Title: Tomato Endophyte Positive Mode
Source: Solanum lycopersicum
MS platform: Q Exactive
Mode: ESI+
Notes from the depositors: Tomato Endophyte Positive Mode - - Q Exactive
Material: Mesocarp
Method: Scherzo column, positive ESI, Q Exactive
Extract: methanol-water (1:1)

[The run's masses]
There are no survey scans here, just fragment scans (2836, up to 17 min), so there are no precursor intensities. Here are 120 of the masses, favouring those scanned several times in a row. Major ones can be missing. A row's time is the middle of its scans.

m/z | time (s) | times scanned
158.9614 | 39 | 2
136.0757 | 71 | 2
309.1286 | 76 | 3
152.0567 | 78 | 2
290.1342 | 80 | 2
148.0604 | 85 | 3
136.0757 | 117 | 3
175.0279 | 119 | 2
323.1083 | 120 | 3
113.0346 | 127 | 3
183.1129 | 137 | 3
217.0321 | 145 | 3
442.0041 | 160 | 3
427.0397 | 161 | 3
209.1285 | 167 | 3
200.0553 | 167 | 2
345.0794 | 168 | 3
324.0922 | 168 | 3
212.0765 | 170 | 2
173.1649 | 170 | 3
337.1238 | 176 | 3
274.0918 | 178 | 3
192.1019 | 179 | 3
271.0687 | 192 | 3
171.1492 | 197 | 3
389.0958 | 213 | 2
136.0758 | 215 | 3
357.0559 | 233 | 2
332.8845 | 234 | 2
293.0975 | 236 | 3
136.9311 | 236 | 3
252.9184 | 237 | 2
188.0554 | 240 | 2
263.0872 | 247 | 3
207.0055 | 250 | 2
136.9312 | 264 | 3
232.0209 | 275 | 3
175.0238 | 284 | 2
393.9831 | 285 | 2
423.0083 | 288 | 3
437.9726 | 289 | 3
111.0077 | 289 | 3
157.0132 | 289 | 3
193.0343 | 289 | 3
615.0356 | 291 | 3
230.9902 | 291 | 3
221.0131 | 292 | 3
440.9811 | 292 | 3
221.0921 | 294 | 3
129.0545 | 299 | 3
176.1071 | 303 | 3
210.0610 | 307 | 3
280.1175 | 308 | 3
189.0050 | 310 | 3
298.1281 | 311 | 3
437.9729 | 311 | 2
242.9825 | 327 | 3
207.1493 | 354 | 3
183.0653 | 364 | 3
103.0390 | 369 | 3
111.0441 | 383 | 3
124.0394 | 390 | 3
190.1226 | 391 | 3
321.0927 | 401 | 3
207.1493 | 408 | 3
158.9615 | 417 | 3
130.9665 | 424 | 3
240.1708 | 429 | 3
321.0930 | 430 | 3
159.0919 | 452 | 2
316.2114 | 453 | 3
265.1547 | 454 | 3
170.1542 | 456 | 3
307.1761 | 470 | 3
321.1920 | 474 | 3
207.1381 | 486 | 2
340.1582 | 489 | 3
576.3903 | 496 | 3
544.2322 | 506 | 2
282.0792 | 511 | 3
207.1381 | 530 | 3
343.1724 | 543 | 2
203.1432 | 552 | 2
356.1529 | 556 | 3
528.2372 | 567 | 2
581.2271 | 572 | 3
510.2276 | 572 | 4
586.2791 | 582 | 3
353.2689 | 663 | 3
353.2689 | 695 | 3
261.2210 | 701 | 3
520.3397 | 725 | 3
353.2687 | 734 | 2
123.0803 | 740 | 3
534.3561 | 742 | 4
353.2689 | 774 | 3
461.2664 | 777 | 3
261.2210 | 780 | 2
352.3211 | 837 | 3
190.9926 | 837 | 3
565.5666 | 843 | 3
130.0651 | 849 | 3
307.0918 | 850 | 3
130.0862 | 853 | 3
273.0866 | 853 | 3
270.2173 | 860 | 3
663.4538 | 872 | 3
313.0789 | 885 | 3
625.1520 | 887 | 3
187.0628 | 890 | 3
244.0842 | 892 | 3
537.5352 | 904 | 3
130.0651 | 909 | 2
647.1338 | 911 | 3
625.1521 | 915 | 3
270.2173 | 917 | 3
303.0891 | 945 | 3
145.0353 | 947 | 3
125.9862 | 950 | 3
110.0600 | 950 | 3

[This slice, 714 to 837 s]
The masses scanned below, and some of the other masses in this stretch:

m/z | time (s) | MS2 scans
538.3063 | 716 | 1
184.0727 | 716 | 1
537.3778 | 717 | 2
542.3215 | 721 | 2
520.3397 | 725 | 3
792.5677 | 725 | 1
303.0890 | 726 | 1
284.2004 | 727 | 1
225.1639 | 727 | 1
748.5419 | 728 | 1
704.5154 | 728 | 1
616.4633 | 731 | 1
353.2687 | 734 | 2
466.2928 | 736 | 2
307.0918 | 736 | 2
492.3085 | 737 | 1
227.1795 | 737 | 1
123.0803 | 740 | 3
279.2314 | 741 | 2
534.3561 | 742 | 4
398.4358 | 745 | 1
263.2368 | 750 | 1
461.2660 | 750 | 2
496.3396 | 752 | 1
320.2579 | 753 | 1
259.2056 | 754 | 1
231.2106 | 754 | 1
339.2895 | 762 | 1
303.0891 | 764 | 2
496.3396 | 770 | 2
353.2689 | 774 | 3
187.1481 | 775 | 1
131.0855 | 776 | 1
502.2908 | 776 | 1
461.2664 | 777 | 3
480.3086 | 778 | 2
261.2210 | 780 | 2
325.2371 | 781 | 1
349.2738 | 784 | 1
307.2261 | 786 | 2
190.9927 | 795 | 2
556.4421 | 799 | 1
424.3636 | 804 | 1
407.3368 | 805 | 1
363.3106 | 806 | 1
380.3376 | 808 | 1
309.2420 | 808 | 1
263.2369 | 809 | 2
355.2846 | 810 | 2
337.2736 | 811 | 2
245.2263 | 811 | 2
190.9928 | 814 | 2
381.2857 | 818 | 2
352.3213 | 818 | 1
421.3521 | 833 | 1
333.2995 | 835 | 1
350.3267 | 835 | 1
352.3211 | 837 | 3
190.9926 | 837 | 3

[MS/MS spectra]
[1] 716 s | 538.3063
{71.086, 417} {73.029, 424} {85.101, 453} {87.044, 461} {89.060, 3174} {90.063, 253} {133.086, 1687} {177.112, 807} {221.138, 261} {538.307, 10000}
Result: Candidate ion formulas, none certain: C25H50NO7P2+ 0.58. The first would be C25H49NO7P2 as [M+H]+. Assuming C25H50NO7P2+: fragments: 87.044 C4H7O2+, 85.101 C6H13+, 73.029 C3H5O2+, 71.086 C5H11+.

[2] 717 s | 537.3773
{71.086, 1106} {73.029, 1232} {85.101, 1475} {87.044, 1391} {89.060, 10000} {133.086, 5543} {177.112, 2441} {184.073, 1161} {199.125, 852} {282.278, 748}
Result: Fragments with one fitting formula: 133.086 C6H13O3+, 89.060 C4H9O2+, 87.044 C4H7O2+, 85.101 C6H13+, 73.029 C3H5O2+, 71.086 C5H11+. Candidate ion formulas, none certain: C31H53O7+ 0.39.

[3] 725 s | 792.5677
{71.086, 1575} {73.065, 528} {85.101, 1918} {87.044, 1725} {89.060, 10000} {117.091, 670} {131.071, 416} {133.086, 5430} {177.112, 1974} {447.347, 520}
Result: [M+NH4]+ of C38H78O15; probably CCCCCCCCCCOCCOCCOCCOCCOCCOCCOCCOCCOCCOCCOCCOCCOCCOCCO or a near isomer. Confidence 0.70. Likely class: Organooxygen compounds.
Annotated peaks: 177.112 C8H17O4+; 133.086 C6H13O3+; 131.071 C6H11O3+; 117.091 C6H13O2+; 89.060 C4H9O2+; 87.044 C4H7O2+; 85.101 C6H13+; 73.065 C4H9O+; 71.086 C5H11+

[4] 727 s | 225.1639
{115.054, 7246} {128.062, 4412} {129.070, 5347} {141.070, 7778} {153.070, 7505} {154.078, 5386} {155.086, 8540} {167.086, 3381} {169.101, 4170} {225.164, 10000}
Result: Ion formula C17H21+; adduct and structure open. Confidence 1.00.
Annotated peaks: 225.164 C17H21+ (precursor); 169.101 C13H13+; 167.086 C13H11+; 155.086 C12H11+; 154.078 C12H10+•; 153.070 C12H9+; 141.070 C11H9+; 129.070 C10H9+; 128.062 C10H8+•; 115.054 C9H7+

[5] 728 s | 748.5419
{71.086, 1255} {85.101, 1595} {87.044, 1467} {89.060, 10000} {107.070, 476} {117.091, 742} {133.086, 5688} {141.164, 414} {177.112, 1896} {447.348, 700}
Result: [M+NH4]+ of C36H74O14; a weak lead is CCCCCCCCCCOCCOCCOCCOCCOCCOCCOCCOCCOCCOCCOCCOCCOCCO or something close to it. Confidence 0.60. Likely class: Organooxygen compounds.
Annotated peaks: 177.112 C8H17O4+; 141.164 C10H21+; 133.086 C6H13O3+; 117.091 C6H13O2+; 107.070 C4H11O3+; 89.060 C4H9O2+; 87.044 C4H7O2+; 85.101 C6H13+; 71.086 C5H11+

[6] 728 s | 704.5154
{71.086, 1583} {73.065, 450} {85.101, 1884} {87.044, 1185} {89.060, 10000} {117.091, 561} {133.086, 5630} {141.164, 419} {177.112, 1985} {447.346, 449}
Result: [M+NH4]+ of C34H70O13; a weak lead is CCCCCCCCCCOCCOCCOCCOCCOCCOCCOCCOCCOCCOCCOCCOCCO or something close to it. Confidence 0.53. Likely class: Organooxygen compounds.
Annotated peaks: 177.112 C8H17O4+; 141.164 C10H21+; 133.086 C6H13O3+; 117.091 C6H13O2+; 89.060 C4H9O2+; 87.044 C4H7O2+; 85.101 C6H13+; 73.065 C4H9O+; 71.086 C5H11+

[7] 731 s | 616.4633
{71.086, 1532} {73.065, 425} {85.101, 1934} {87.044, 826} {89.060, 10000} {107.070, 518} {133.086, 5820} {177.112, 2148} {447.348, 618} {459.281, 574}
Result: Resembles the [M+NH4]+ spectrum of Polidocanol (CCCCCCCCCCCCOCCOCCOCCOCCOCCOCCOCCOCCOCCO, m/z 600.4681); the precursor differs by +O. Likely C30H62O11, observed as [M+NH4]+. Probably an extra oxygen (hydroxylated or oxidized form); the site is not known. Treat the relationship as a lead only.
Annotated peaks: 177.112 C8H17O4+; 133.086 C6H13O3+; 107.070 C4H11O3+; 89.060 C4H9O2+; 87.044 C4H7O2+; 85.101 C6H13+; 73.065 C4H9O+; 71.086 C5H11+

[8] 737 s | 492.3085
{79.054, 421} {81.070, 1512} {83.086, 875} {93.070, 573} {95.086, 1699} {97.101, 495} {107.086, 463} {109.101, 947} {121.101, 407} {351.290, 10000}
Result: Fragments are those of a lysophosphatidylethanolamine. Mass fits LPE 19:2, C24H46NO7P, as [M+H]+.
Annotated peaks: 351.290 C22H39O3+; 121.101 C9H13+; 109.101 C8H13+; 107.086 C8H11+; 97.101 C7H13+; 95.086 C7H11+; 93.070 C7H9+; 83.086 C6H11+; 81.070 C6H9+; 79.054 C6H7+

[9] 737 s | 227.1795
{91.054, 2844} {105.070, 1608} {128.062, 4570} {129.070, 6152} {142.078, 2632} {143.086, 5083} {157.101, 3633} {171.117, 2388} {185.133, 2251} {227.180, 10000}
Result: Ion formula C17H23+; adduct and structure open. Confidence 1.00.
Annotated peaks: 227.180 C17H23+ (precursor); 185.133 C14H17+; 171.117 C13H15+; 157.101 C12H13+; 143.086 C11H11+; 142.078 C11H10+•; 129.070 C10H9+; 128.062 C10H8+•; 105.070 C8H9+; 91.054 C7H7+

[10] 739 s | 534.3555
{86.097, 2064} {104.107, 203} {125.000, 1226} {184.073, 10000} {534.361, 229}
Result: lysophosphatidylcholine; LPC 19:2; C27H52NO7P; [M+H]+. The chain is known only by its carbons and double bonds.
Annotated peaks: 534.361 C27H53NO7P+ (precursor); 184.073 C5H15NO4P+; 125.000 C2H6O4P+; 86.097 C5H12N+

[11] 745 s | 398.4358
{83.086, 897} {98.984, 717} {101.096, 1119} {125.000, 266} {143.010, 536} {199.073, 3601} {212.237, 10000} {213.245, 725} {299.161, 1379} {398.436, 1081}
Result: Ion formula C26H56NO+; adduct and structure open. Confidence 0.92.
Annotated peaks: 398.436 C26H56NO+ (precursor); 212.237 C14H30N+; 101.096 C6H13O+; 83.086 C6H11+

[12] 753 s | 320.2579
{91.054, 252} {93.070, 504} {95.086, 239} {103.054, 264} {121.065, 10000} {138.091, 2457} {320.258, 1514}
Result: [M+H]+ of C20H33NO2; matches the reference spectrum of CCCCCCCCCCCC(=O)NCCc1ccc(O)cc1. The spectrum does not place double bonds or branches.
Annotated peaks: 320.258 C20H34NO2+ (precursor); 138.091 C8H12NO+; 121.065 C8H9O+; 103.054 C8H7+; 95.086 C7H11+; 93.070 C7H9+; 91.054 C7H7+

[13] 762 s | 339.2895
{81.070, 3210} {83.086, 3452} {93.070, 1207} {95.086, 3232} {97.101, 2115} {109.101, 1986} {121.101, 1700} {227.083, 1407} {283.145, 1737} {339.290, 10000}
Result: Ion formula C21H39O3+; adduct and structure open. Confidence 1.00. Likely class: Glycerolipids.
Annotated peaks: 339.290 C21H39O3+ (precursor); 121.101 C9H13+; 109.101 C8H13+; 97.101 C7H13+; 95.086 C7H11+; 93.070 C7H9+; 83.086 C6H11+; 81.070 C6H9+

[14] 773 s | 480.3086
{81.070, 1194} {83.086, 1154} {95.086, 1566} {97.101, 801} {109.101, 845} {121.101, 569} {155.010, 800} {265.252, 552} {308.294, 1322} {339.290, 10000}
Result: [M+H]+ of LPE 18:1, C23H46NO7P (rule-based lipid annotation).
Annotated peaks: 339.290 C21H39O3+; 308.294 C20H38NO+; 265.252 C18H33O+; 155.010 C3H8O5P+; 121.101 C9H13+; 109.101 C8H13+; 97.101 C7H13+; 95.086 C7H11+; 83.086 C6H11+; 81.070 C6H9+

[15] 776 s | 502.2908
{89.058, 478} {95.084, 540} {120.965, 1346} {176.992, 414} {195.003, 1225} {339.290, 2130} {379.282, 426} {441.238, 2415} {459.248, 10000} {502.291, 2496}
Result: Elutes with scan 14, and together they fit one molecule, C23H46NO7P, as [M+H]+ there and [M+Na]+ here. LPE 18:1, C23H46NO7P, [M+Na]+ (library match). Class: lysophosphatidylethanolamine.
Annotated peaks: 502.291 C23H46NNaO7P+ (precursor); 459.248 C21H41NaO7P+; 441.238 C21H39NaO6P+; 379.282 C21H40NaO4+; 339.290 C21H39O3+; 195.003 C3H9NaO6P+; 176.992 C3H7NaO5P+

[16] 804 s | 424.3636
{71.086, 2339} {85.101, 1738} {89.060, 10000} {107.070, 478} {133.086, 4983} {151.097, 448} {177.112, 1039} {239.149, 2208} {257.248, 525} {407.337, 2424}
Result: [M+NH4]+ of C22H46O6; probably Laureth-5, CCCCCCCCCCCCOCCOCCOCCOCCOCCO or a near isomer. Confidence 0.82.
Annotated peaks: 407.337 C22H47O6+; 239.149 C10H23O6+; 151.097 C6H15O4+; 107.070 C4H11O3+; 85.101 C6H13+; 71.086 C5H11+

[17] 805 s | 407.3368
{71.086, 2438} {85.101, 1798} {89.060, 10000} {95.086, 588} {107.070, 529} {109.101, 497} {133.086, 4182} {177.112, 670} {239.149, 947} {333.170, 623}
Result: Elutes with scan 16, and the two masses fit one molecule, C22H46O6, as [M+NH4]+ there and [M+H]+ here. Level 3: C22H46O6 | [M+H]+ | Laureth-5 or isomer | CCCCCCCCCCCCOCCOCCOCCOCCOCCO The spectrum does not place double bonds or branches.
Annotated peaks: 239.149 C10H23O6+; 85.101 C6H13+; 71.086 C5H11+

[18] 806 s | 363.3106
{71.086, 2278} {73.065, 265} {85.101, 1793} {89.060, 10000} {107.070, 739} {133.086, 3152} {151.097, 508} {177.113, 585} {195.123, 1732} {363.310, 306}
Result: Ion formula C20H43O5+; adduct and structure open. Confidence 1.00. Likely class: Organooxygen compounds.
Annotated peaks: 363.310 C20H43O5+ (precursor); 195.123 C8H19O5+; 151.097 C6H15O4+; 107.070 C4H11O3+; 85.101 C6H13+; 71.086 C5H11+

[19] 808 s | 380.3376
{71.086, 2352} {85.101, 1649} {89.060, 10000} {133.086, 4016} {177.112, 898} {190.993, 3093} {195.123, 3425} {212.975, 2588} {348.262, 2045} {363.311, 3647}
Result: [M+NH4]+ of C20H42O5; probably 3,6,9,12-Tetraoxatetracosan-1-ol, CCCCCCCCCCCCOCCOCCOCCOCCO or a near isomer. Confidence 0.78. Likely class: Organooxygen compounds.
Annotated peaks: 363.311 C20H43O5+; 195.123 C8H19O5+; 85.101 C6H13+; 71.086 C5H11+

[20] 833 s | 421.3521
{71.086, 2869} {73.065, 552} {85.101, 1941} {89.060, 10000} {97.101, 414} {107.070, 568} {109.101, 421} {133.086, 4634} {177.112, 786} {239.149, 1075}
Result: C23H49O6+; most likely C23H48O6 as [M+H]+. No structure assigned. Confidence 0.97.
Annotated peaks: 239.149 C10H23O6+; 109.101 C8H13+; 107.070 C4H11O3+; 97.101 C7H13+; 85.101 C6H13+; 73.065 C4H9O+; 71.086 C5H11+

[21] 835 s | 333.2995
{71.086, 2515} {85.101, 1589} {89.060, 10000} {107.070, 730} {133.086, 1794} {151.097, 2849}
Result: Ion formula C19H41O4+; adduct and structure open. Confidence 1.00.
Annotated peaks: 151.097 C6H15O4+; 107.070 C4H11O3+; 85.101 C6H13+; 71.086 C5H11+

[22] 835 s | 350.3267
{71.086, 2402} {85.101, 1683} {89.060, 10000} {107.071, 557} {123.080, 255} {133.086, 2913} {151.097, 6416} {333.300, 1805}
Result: [M+NH4]+ of C19H40O4; a weak lead is 2-[2-(2-tridecoxyethoxy)ethoxy]ethanol, CCCCCCCCCCCCCOCCOCCOCCO or something close to it. Confidence 0.57.
Annotated peaks: 333.300 C19H41O4+; 151.097 C6H15O4+; 107.071 C4H11O3+; 85.101 C6H13+; 71.086 C5H11+

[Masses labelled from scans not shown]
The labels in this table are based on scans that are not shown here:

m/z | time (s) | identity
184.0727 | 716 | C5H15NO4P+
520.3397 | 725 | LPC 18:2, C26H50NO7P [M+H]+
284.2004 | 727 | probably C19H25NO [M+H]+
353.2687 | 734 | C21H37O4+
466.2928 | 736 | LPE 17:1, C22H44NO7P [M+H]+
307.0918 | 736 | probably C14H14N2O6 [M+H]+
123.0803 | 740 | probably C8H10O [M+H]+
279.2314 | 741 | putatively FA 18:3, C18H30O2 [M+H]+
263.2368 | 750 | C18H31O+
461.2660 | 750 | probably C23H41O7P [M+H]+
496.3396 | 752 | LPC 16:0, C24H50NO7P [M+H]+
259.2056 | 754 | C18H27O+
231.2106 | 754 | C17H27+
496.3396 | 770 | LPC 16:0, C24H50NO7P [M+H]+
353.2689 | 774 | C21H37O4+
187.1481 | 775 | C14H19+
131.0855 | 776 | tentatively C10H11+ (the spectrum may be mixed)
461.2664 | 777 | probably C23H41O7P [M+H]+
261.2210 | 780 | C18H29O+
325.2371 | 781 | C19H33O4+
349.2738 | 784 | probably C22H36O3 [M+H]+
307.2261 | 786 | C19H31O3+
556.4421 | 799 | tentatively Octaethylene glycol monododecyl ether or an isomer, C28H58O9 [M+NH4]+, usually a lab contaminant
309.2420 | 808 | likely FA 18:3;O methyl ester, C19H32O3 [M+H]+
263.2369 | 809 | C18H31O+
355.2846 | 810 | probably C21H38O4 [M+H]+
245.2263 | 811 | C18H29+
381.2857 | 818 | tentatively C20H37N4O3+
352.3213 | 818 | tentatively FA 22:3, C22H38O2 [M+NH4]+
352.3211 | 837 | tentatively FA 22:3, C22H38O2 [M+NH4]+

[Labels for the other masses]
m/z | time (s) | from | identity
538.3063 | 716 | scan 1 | unlabelled
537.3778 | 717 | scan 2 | unlabelled
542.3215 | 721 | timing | probably [M+Na]+ of the molecule that gives 520.3397 (LPC 18:2)
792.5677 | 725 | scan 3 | likely CCCCCCCCCCOCCOCCOCCOCCOCCOCCOCCOCCOCCOCCOCCOCCOCCOCCO or an isomer, C38H78O15 [M+NH4]+, usually a lab contaminant
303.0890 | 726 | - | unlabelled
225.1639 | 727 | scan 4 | C17H21+
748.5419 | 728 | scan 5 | tentatively CCCCCCCCCCOCCOCCOCCOCCOCCOCCOCCOCCOCCOCCOCCOCCOCCO or an isomer, C36H74O14 [M+NH4]+, usually a lab contaminant
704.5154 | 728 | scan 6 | tentatively CCCCCCCCCCOCCOCCOCCOCCOCCOCCOCCOCCOCCOCCOCCOCCO or an isomer, C34H70O13 [M+NH4]+, usually a lab contaminant
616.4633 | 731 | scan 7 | probably C30H62O11 [M+NH4]+, in a PEG-type series, so probably a contaminant
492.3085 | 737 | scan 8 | LPE 19:2, C24H46NO7P [M+H]+
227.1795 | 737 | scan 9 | C17H23+
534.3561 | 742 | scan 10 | LPC 19:2, C27H52NO7P [M+H]+
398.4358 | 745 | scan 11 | C26H56NO+
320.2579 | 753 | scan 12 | putatively CCCCCCCCCCCC(=O)NCCc1ccc(O)cc1 or an isomer, C20H33NO2 [M+H]+
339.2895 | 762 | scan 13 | C21H39O3+
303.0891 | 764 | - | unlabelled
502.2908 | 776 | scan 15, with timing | probably [M+Na]+ of the molecule that gives 480.3086 (LPE 18:1)
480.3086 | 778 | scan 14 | LPE 18:1, C23H46NO7P [M+H]+
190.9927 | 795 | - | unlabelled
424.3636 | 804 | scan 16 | likely Laureth-5 or an isomer, C22H46O6 [M+NH4]+, usually a lab contaminant
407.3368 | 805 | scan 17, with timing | probably [M+H]+ of the molecule that gives 424.3636 (likely Laureth-5 or an isomer), usually a lab contaminant
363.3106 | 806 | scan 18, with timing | probably [M+H]+ of the molecule that gives 380.3376 (likely 3,6,9,12-Tetraoxatetracosan-1-ol or an isomer), usually a lab contaminant
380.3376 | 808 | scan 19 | likely 3,6,9,12-Tetraoxatetracosan-1-ol or an isomer, C20H42O5 [M+NH4]+, usually a lab contaminant
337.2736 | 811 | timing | probably [M+H-H2O]+ of the molecule that gives 355.2846 (C21H38O4)
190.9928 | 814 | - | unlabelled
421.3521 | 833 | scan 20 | probably C23H48O6 [M+H]+
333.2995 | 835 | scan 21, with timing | probably [M+H]+ of the molecule that gives 350.3267 (tentatively 2-[2-(2-tridecoxyethoxy)ethoxy]ethanol or an isomer), usually a lab contaminant
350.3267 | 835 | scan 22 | tentatively 2-[2-(2-tridecoxyethoxy)ethoxy]ethanol or an isomer, C19H40O4 [M+NH4]+, usually a lab contaminant
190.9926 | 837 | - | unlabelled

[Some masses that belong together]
- At 725 s, 2 masses probably come from one molecule, LPC 18:2 (C26H50NO7P): 520.3397 [M+H]+ and 542.3215 [M+Na]+.
- At 778 s, 2 masses probably come from one molecule, LPE 18:1 (C23H46NO7P): 480.3086 [M+H]+ and 502.2908 [M+Na]+.
- At 804 s, 2 masses probably come from one molecule, likely Laureth-5 or an isomer (C22H46O6), usually a lab contaminant: 424.3636 [M+NH4]+ and 407.3368 [M+H]+.
- At 808 s, 2 masses probably come from one molecule, likely 3,6,9,12-Tetraoxatetracosan-1-ol or an isomer (C20H42O5), usually a lab contaminant: 380.3376 [M+NH4]+ and 363.3106 [M+H]+.
- At 810 s, 2 masses probably come from one molecule, C21H38O4: 355.2846 [M+H]+ and 337.2736 [M+H-H2O]+.
- At 835 s, 2 masses probably come from one molecule, tentatively 2-[2-(2-tridecoxyethoxy)ethoxy]ethanol or an isomer (C19H40O4), usually a lab contaminant: 350.3267 [M+NH4]+ and 333.2995 [M+H]+.